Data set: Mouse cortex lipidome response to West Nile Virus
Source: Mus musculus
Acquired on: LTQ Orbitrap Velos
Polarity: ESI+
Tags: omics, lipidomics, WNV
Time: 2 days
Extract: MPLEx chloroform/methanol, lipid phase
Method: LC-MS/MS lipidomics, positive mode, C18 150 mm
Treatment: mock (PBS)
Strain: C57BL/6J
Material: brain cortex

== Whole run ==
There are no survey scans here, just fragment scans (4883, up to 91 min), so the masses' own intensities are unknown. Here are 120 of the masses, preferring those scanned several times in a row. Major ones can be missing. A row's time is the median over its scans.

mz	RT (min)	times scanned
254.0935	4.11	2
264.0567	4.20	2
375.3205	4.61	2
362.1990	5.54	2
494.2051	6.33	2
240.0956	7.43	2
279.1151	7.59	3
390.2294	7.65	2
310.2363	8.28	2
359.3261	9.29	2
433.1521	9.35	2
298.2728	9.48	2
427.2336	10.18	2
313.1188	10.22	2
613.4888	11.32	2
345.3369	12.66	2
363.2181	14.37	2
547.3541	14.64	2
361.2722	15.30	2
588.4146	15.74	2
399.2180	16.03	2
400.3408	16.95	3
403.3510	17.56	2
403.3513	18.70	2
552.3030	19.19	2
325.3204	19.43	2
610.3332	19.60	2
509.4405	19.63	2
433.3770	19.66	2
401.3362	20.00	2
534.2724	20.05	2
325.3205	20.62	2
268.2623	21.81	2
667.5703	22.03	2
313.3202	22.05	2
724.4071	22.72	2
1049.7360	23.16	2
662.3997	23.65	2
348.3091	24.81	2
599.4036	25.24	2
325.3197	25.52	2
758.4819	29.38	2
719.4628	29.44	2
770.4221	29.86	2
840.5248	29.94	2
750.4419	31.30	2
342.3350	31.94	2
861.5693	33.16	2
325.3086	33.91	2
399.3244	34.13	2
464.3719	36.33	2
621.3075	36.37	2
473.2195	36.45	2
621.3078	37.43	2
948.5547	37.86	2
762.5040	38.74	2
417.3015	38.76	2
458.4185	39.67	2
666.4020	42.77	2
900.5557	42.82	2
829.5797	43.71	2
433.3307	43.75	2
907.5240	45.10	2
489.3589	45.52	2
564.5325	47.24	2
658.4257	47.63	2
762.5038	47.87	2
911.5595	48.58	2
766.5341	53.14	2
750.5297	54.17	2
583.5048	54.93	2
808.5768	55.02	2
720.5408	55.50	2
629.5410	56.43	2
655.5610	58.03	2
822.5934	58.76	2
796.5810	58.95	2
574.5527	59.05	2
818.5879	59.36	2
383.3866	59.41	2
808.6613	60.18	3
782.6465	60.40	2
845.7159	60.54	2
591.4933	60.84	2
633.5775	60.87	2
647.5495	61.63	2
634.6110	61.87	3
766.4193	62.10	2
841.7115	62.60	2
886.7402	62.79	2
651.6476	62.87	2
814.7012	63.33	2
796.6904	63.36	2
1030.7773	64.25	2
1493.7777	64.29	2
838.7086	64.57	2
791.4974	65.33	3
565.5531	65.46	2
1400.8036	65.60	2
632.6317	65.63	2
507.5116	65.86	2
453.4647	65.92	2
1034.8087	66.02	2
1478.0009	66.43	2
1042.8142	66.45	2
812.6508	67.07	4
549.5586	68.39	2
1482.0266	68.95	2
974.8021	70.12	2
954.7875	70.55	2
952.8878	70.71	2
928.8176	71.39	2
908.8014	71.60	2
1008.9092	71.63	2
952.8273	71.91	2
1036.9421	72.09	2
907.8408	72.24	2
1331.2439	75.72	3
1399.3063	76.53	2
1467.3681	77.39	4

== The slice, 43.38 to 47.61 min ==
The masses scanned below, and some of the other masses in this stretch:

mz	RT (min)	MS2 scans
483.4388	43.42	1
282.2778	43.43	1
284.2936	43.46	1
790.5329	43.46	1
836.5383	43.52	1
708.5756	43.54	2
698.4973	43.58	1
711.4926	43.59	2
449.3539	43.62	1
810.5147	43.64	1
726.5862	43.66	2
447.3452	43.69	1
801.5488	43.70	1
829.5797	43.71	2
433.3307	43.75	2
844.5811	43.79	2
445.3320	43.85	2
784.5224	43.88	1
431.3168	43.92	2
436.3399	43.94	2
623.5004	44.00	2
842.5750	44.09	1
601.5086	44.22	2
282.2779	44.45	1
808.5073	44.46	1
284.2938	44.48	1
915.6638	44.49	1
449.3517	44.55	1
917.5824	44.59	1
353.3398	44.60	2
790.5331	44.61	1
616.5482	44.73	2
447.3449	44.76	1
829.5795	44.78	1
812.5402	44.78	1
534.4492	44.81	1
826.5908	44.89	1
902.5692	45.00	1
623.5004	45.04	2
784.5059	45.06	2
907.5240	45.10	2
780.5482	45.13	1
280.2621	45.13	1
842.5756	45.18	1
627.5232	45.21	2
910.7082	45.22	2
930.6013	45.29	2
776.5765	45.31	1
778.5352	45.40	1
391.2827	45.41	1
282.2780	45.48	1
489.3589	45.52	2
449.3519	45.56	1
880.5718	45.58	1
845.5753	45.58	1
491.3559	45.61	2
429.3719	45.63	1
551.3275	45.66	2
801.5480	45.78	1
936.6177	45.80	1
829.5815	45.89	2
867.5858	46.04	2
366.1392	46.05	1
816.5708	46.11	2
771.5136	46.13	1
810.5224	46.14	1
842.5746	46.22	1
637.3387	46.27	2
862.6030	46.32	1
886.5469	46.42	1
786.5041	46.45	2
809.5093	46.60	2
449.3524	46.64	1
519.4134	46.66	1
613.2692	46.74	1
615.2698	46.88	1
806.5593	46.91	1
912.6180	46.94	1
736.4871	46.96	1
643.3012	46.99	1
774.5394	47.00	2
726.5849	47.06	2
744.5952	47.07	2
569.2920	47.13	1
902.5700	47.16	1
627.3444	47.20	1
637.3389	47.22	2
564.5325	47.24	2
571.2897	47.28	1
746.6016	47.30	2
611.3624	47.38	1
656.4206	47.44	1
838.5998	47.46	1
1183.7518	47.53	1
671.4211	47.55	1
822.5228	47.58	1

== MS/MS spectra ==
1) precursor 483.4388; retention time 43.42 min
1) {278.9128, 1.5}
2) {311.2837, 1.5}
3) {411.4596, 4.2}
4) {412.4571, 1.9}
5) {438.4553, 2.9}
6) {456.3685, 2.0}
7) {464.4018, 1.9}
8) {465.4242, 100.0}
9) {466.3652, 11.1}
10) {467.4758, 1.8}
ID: Tentative composition C30H59O4+.

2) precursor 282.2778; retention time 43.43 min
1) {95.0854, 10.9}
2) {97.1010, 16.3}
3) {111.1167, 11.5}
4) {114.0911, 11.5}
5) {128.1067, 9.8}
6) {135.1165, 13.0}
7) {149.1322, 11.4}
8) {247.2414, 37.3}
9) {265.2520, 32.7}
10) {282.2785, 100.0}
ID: A weak lead: FA 18:1 amide, C18H35NO, [M+H]+. Estimated probability 0.53.
Fragment ions: 282.2785 = C18H36NO+ precursor; 265.2520 = C18H33O+; 247.2414 = C18H31+; 149.1322 = C11H17+; 135.1165 = C10H15+; 128.1067 = C7H14NO+; 114.0911 = C6H12NO+; 111.1167 = C8H15+; 97.1010 = C7H13+; 95.0854 = C7H11+

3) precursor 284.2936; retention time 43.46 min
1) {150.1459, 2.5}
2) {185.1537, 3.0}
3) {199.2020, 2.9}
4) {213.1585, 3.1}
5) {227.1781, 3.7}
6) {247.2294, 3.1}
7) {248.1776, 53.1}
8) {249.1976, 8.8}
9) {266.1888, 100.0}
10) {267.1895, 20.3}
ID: Tentative composition C18H38NO+. Much of the strong signal is not assigned to this ion.

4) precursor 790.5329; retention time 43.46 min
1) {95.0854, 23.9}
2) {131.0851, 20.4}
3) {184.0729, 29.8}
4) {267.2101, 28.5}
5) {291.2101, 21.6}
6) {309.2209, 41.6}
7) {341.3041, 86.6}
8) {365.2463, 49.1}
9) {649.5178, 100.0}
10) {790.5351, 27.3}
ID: Tentative composition C45H77NO8P+. Estimated probability 0.86.
Fragment ions: 790.5351 = C45H77NO8P+ precursor; 649.5178 = C43H69O4+; 341.3041 = C21H41O3+; 309.2209 = C22H29O+; 291.2101 = C22H27+; 267.2101 = C20H27+; 184.0729 = C5H15NO4P+; 131.0851 = C10H11+; 95.0854 = C7H11+

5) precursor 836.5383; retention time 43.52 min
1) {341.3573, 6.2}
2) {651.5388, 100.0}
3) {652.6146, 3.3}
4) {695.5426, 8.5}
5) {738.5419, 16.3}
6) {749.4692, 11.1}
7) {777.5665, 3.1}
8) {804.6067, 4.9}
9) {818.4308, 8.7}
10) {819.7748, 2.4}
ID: Tentative composition C46H79NO10P+.

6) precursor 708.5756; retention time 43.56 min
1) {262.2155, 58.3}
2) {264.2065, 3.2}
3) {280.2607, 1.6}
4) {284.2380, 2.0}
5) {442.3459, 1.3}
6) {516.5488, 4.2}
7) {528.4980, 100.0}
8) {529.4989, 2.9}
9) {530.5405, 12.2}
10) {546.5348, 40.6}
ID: Likely the lipid HexCer 36:2;O2 (C42H79NO8, [M+H-H2O]+). A better scan would help confirm this. Estimated probability 0.73.
Fragment ions: 528.4980 = C32H66NO4+; 516.5488 = C36H70N+; 262.2155 = C17H28NO+

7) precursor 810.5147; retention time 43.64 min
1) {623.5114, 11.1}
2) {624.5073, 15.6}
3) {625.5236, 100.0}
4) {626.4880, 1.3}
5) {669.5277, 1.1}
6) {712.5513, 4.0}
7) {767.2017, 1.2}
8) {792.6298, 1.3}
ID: A weak lead: PS 38:6, C44H74NO10P, [M+H]+. The selected precursor is its M+2 isotope peak. Estimated probability 0.58.

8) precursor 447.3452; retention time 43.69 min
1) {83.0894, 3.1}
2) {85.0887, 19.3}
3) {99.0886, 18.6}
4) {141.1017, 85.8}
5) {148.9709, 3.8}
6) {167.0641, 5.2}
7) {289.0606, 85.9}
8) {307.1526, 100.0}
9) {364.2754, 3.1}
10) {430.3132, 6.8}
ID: Tentative composition C28H47O4+. A better scan would help confirm this. Much of the strong signal is not assigned to this ion.

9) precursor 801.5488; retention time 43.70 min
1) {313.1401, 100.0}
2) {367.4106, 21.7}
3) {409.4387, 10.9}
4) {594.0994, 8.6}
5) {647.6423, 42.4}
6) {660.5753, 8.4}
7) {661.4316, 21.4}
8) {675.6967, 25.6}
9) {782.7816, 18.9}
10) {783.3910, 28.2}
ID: Tentative composition C48H73N4O6+. This ion alone may not settle the call.

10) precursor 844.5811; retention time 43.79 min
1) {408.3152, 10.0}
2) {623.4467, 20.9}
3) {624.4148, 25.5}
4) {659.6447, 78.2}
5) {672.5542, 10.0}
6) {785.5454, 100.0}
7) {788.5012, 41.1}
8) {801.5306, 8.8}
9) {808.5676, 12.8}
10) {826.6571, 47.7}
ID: Tentative composition C49H83NO8P+.
Fragment ions: 785.5454 = C47H78O7P+; 672.5542 = C42H74NO5+; 659.6447 = C48H83+; 624.4148 = C38H59NO4P+; 623.4467 = C39H62NO3P+•

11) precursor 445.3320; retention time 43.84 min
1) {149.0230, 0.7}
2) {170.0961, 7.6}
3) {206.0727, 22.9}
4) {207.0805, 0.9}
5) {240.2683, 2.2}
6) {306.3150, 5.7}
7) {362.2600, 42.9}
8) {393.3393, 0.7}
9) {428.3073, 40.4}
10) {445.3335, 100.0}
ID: Mass differences fit NH3 to 428.3073. Formula candidates: C28H46ClN2+ 0.61. If right, neutral C28H45ClN2, [M+H]+. If C28H46ClN2+: assigned product ions: 428.3073 C28H43ClN+, 362.2600 C23H37ClN+, 306.3150 C21H40N+, 240.2683 C16H34N+, 206.0727 C12H13ClN+, 170.0961 C12H12N+. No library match.

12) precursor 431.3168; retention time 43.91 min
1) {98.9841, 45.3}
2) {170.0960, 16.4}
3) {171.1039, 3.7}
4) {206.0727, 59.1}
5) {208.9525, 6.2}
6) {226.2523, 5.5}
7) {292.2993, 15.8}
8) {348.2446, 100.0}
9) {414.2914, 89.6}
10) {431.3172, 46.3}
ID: Mass differences fit NH3 to 414.2914. By mass alone: 170.0960 C12H12N+. Formula candidates: C27H44ClN2+ 0.30. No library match.

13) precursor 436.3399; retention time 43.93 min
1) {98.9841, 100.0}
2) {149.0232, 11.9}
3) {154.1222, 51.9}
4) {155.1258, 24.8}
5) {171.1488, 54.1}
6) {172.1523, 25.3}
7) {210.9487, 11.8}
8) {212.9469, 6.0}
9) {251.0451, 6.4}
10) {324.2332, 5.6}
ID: Composition C26H46NO4+; not identified further. A better scan would help confirm this. Much of the strong signal is not assigned to this ion.

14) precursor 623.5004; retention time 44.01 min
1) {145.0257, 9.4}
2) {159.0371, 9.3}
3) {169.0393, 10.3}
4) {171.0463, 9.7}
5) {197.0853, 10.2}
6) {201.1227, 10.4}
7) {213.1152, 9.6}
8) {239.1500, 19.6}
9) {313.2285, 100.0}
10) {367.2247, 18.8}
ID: Composition C41H67O4+; not identified further. A better scan would help confirm this. Much of the strong signal is not assigned to this ion.

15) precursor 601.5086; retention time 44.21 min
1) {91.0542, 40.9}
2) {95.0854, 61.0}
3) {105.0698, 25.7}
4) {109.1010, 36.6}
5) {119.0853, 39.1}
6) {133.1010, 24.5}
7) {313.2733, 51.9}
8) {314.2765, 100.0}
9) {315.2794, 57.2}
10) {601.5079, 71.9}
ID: By mass alone: 133.1010 C10H13+, 119.0853 C9H11+, 109.1010 C8H13+, 105.0698 C8H9+, 95.0854 C7H11+, 91.0542 C7H7+. Possible markers: 91.0542 (benzyl or tropylium). No formula scored well. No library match.

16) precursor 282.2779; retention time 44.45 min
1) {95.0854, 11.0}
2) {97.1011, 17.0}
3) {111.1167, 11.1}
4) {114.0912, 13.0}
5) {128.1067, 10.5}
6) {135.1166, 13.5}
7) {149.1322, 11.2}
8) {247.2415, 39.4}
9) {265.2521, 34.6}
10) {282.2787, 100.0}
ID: A weak lead: FA 18:1 amide, C18H35NO, [M+H]+. Estimated probability 0.53.
Fragment ions: 282.2787 = C18H36NO+ precursor; 265.2521 = C18H33O+; 247.2415 = C18H31+; 149.1322 = C11H17+; 135.1166 = C10H15+; 128.1067 = C7H14NO+; 114.0912 = C6H12NO+; 111.1167 = C8H15+; 97.1011 = C7H13+; 95.0854 = C7H11+

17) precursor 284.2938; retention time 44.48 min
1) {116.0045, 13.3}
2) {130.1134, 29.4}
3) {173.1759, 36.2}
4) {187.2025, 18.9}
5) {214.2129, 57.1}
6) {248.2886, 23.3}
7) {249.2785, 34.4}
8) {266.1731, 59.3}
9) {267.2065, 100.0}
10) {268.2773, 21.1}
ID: Tentative composition C18H38NO+.

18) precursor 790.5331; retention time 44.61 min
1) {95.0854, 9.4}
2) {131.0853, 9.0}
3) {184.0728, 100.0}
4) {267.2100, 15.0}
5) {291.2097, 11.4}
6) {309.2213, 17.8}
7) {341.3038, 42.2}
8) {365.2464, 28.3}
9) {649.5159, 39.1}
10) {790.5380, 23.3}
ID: Tentative composition C45H77NO8P+. Estimated probability 0.86.
Fragment ions: 790.5380 = C45H77NO8P+ precursor; 365.2464 = C25H33O2+; 341.3038 = C21H41O3+; 309.2213 = C22H29O+; 291.2097 = C22H27+; 267.2100 = C20H27+; 184.0728 = C5H15NO4P+; 131.0853 = C10H11+; 95.0854 = C7H11+

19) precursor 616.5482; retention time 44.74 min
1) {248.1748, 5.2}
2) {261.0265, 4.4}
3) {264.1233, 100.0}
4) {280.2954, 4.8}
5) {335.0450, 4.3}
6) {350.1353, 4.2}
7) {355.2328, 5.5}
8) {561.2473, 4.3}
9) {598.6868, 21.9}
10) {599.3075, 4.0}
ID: Formula candidates: C36H74NO6+ 0.22. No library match.

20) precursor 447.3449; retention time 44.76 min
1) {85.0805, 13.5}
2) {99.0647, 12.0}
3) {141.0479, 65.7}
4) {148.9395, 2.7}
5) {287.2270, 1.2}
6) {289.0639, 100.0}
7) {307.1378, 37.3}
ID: Tentative composition C28H47O4+. A better scan would help confirm this. Much of the strong signal is not assigned to this ion.

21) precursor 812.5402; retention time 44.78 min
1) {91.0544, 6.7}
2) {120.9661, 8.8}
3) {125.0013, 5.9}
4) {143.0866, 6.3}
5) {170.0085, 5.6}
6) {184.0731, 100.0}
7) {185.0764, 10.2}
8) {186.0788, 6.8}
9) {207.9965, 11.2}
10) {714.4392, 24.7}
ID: Likely the lipid PC 36:5;O2 (C44H78NO10P, [M+H]+). Estimated probability 0.74.
Fragment ions: 184.0731 = C5H15NO4P+; 170.0085 = C6H4NO5+; 91.0544 = C7H7+

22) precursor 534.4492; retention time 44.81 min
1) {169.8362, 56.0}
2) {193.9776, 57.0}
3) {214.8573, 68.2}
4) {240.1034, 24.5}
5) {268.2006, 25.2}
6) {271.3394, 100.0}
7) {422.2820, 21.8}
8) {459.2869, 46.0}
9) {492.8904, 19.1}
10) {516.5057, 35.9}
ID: Tentative composition C33H60NO4+. A better scan would help confirm this.

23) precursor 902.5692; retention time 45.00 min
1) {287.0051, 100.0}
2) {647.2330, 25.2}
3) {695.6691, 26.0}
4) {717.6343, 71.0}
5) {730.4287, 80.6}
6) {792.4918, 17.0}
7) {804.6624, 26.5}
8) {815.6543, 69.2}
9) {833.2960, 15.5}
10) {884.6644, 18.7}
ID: Composition C47H85NO13P+; not identified further. Estimated probability 0.94. Likely class: Glycerophospholipids. This ion alone may not settle the call.
Fragment ions: 792.4918 = C44H73O10P+•; 730.4287 = C37H65NO11P+; 717.6343 = C46H85O5+

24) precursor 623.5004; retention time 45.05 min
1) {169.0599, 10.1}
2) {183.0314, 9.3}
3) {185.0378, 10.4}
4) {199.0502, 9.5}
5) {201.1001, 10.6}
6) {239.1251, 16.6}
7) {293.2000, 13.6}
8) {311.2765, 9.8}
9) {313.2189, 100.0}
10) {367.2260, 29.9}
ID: Composition C41H67O4+; not identified further. A better scan would help confirm this.

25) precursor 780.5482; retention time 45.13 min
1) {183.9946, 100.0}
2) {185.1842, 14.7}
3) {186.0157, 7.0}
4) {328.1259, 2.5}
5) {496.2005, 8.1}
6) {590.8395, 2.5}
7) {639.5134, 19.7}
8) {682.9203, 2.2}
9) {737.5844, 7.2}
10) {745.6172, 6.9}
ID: Tentative composition C42H80NNaO8P+. Estimated probability 0.55.

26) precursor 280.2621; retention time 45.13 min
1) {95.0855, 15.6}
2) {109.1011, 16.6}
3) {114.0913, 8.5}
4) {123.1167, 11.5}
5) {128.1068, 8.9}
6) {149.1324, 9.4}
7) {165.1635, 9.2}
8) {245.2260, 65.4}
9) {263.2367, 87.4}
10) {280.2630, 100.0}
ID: Likely the lipid FA 18:2 amide (C18H33NO, [M+H]+). Estimated probability 0.71.
Fragment ions: 280.2630 = C18H34NO+ precursor; 263.2367 = C18H31O+; 245.2260 = C18H29+; 165.1635 = C12H21+; 149.1324 = C11H17+; 128.1068 = C7H14NO+; 123.1167 = C9H15+; 114.0913 = C6H12NO+; 109.1011 = C8H13+; 95.0855 = C7H11+

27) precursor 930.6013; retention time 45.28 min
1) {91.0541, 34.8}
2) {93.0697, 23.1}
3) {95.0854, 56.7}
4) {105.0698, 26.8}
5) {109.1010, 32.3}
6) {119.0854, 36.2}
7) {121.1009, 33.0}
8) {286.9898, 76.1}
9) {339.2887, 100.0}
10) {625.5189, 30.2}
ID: A weak lead: PI 40:5, C49H85O13P, [M+NH4]+. Estimated probability 0.51.
Fragment ions: 625.5189 = C41H69O4+; 339.2887 = C21H39O3+; 121.1009 = C9H13+; 119.0854 = C9H11+; 109.1010 = C8H13+; 105.0698 = C8H9+; 95.0854 = C7H11+; 93.0697 = C7H9+; 91.0541 = C7H7+

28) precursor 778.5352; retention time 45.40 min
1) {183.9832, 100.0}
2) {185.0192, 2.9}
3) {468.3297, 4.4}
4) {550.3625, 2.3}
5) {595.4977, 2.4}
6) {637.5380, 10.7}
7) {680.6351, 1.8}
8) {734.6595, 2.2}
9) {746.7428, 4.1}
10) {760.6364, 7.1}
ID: Tentative composition C44H77NO8P+. A better scan would help confirm this. Much of the strong signal is not assigned to this ion.

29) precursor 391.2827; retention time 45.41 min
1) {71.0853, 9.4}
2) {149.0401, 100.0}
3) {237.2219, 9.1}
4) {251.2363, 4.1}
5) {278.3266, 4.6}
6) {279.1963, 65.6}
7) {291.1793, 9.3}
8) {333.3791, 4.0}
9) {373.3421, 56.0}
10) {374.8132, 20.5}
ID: Tentative composition C24H39O4+.

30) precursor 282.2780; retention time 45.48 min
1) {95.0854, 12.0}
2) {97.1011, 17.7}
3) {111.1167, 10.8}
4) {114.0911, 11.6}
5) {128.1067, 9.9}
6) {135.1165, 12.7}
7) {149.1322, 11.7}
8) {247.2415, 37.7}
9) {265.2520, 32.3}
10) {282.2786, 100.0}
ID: A weak lead: FA 18:1 amide, C18H35NO, [M+H]+. Estimated probability 0.53.
Fragment ions: 282.2786 = C18H36NO+ precursor; 265.2520 = C18H33O+; 247.2415 = C18H31+; 149.1322 = C11H17+; 135.1165 = C10H15+; 128.1067 = C7H14NO+; 114.0911 = C6H12NO+; 111.1167 = C8H15+; 97.1011 = C7H13+; 95.0854 = C7H11+

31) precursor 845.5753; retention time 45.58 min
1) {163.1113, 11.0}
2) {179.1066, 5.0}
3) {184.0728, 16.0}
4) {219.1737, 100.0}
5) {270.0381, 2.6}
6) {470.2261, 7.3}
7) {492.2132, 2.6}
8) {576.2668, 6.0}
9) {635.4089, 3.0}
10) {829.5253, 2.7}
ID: Tentative composition C48H82N2O8P+. This ion alone may not settle the call. Estimated probability 0.52.
Fragment ions: 219.1737 = C15H23O+; 184.0728 = C5H15NO4P+; 179.1066 = C11H15O2+; 163.1113 = C11H15O+

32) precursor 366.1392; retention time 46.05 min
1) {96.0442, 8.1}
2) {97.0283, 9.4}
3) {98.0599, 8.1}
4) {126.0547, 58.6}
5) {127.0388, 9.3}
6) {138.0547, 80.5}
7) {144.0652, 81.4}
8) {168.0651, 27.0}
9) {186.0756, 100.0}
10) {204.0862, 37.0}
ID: C14H25NO11, seen as [M+H-H2O]+. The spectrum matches Glycan Lacto-N-biose, CC(=O)NC1C(O)OC(CO)C(O)C1OC1OC(CO)C(O)C(O)C1O (MSI level 2). Isomers are not excluded. Compound class: Organic oxygen compounds > Organooxygen compounds.
Fragment ions: 204.0862 = C8H14NO5+; 186.0756 = C8H12NO4+; 168.0651 = C8H10NO3+; 144.0652 = C6H10NO3+; 138.0547 = C7H8NO2+; 127.0388 = C6H7O3+; 126.0547 = C6H8NO2+; 98.0599 = C5H8NO+; 97.0283 = C5H5O2+; 96.0442 = C5H6NO+

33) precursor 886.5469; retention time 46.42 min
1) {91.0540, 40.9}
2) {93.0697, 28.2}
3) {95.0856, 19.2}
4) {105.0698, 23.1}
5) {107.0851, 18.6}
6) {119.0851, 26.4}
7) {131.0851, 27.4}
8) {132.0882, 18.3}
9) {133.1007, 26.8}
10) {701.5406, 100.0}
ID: By mass alone: 133.1007 C10H13+, 131.0851 C10H11+, 119.0851 C9H11+, 107.0851 C8H11+, 105.0698 C8H9+, 95.0856 C7H11+, 93.0697 C7H9+, 91.0540 C7H7+. Possible markers: 91.0540 (benzyl or tropylium). No formula scored well. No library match.

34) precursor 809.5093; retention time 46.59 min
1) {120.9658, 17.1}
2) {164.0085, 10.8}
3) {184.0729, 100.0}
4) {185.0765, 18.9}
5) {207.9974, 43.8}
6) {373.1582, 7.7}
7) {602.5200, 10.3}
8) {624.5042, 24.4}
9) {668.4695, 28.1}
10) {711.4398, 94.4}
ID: A weak lead: PS 38:6, C44H74NO10P, [M+H]+. The selected precursor is its M+1 isotope peak. Estimated probability 0.50.

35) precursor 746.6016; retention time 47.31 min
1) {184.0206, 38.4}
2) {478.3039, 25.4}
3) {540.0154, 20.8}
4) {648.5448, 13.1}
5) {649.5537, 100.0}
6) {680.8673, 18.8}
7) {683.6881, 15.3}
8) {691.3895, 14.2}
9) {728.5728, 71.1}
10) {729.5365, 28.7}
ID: A weak lead: PE O-37:1, C42H84NO7P, [M+H]+. Estimated probability 0.58.
Fragment ions: 649.5537 = C37H78O6P+; 648.5448 = C40H75NO3P+

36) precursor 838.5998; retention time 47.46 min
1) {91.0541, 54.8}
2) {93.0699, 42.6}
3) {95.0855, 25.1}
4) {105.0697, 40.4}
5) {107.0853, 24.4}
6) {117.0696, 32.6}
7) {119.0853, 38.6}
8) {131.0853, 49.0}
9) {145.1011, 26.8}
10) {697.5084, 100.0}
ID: By mass alone: 145.1011 C11H13+, 131.0853 C10H11+, 119.0853 C9H11+, 117.0696 C9H9+, 107.0853 C8H11+, 105.0697 C8H9+, 95.0855 C7H11+, 93.0699 C7H9+, 91.0541 C7H7+. Possible markers: 91.0541 (benzyl or tropylium). No formula scored well. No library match.

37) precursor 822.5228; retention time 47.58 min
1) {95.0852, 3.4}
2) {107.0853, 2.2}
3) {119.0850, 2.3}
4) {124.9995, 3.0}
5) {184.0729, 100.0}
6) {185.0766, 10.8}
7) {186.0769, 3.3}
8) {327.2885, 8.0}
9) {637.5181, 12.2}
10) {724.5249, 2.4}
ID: Likely formula C45H76NO10P ([M+H]+, ion C45H77NO10P+). Estimated probability 0.94.
Fragment ions: 327.2885 = C20H39O3+; 184.0729 = C5H15NO4P+

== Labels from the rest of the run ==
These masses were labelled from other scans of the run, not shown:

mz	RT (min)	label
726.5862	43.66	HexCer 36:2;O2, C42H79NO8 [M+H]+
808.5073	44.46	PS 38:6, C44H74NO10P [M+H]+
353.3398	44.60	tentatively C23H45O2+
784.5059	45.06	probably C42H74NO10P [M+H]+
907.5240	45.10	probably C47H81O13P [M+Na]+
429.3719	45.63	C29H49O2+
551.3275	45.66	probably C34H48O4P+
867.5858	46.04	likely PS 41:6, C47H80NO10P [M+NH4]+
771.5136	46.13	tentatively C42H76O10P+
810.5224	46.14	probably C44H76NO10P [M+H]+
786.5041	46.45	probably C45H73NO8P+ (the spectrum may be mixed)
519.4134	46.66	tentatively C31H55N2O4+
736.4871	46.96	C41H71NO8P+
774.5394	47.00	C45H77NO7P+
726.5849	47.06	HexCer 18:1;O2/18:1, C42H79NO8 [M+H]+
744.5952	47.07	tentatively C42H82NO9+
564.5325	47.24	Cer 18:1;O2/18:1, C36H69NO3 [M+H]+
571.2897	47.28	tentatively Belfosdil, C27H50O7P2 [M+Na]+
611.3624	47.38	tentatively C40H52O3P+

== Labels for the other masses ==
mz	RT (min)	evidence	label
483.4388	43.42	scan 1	tentatively C30H59O4+
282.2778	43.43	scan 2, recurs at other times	tentatively FA 18:1 amide, C18H35NO [M+H]+, usually a lab contaminant (perhaps background, or a peak's tail)
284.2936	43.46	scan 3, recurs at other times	tentatively C18H38NO+ (the spectrum may be mixed) (perhaps background, or a peak's tail)
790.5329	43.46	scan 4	tentatively C45H77NO8P+
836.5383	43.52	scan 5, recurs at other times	tentatively C46H79NO10P+ (perhaps background, or a peak's tail)
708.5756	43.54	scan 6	likely HexCer 36:2;O2, C42H79NO8 [M+H-H2O]+
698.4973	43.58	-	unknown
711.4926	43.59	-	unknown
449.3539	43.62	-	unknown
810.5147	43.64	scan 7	perhaps an isotope peak of C44H75NO10P+
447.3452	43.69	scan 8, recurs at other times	tentatively C28H47O4+ (the spectrum may be mixed) (perhaps background, or a peak's tail)
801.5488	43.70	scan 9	tentatively C48H73N4O6+
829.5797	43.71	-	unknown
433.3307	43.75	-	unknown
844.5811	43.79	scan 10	tentatively C49H83NO8P+
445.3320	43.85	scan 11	unknown
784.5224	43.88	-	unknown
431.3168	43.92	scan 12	unknown
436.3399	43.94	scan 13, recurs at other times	probably C26H46NO4+ (the spectrum may be mixed) (perhaps background, or a peak's tail)
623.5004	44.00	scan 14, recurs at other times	probably C41H67O4+ (the spectrum may be mixed) (perhaps background, or a peak's tail)
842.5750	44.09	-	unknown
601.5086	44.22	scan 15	unknown
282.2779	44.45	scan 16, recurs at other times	tentatively FA 18:1 amide, C18H35NO [M+H]+, usually a lab contaminant (perhaps background, or a peak's tail)
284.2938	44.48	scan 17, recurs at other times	tentatively C18H38NO+ (perhaps background, or a peak's tail)
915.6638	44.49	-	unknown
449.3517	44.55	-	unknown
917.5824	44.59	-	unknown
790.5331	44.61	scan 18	tentatively C45H77NO8P+
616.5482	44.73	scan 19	unknown
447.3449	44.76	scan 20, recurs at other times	tentatively C28H47O4+ (the spectrum may be mixed) (perhaps background, or a peak's tail)
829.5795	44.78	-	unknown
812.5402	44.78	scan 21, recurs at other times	likely PC 36:5;O2, C44H78NO10P [M+H]+ (perhaps background, or a peak's tail)
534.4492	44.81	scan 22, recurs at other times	tentatively C33H60NO4+ (perhaps background, or a peak's tail)
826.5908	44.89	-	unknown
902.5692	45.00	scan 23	probably C47H85NO13P+
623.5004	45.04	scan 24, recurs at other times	probably C41H67O4+ (perhaps background, or a peak's tail)
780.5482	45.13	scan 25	tentatively C42H80NNaO8P+
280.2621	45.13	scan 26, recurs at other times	likely FA 18:2 amide, C18H33NO [M+H]+ (perhaps background, or a peak's tail)
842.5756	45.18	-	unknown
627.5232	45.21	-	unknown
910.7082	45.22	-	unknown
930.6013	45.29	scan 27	tentatively PI 40:5, C49H85O13P [M+NH4]+
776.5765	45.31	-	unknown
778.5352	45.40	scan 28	tentatively C44H77NO8P+ (the spectrum may be mixed)
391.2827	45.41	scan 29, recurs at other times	tentatively C24H39O4+ (perhaps background, or a peak's tail)
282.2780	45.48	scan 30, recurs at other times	tentatively FA 18:1 amide, C18H35NO [M+H]+, usually a lab contaminant (perhaps background, or a peak's tail)
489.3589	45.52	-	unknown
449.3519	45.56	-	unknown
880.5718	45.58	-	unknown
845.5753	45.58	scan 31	tentatively C48H82N2O8P+
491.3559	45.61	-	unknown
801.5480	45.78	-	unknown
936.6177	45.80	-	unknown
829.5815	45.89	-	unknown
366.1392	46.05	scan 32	putatively Glycan Lacto-N-biose or an isomer, C14H25NO11 [M+H-H2O]+
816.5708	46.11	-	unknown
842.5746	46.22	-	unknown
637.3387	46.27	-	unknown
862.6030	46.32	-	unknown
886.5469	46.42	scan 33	unknown
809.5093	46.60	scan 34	perhaps an isotope peak of C44H75NO10P+
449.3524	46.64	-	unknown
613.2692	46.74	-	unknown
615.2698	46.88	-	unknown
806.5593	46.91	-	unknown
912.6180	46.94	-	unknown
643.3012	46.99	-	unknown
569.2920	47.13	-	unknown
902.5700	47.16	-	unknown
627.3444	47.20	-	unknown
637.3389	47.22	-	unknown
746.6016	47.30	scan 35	tentatively PE O-37:1, C42H84NO7P [M+H]+
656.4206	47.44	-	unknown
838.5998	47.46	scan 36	unknown
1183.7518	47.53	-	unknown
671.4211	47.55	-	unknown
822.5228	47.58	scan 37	probably C45H76NO10P [M+H]+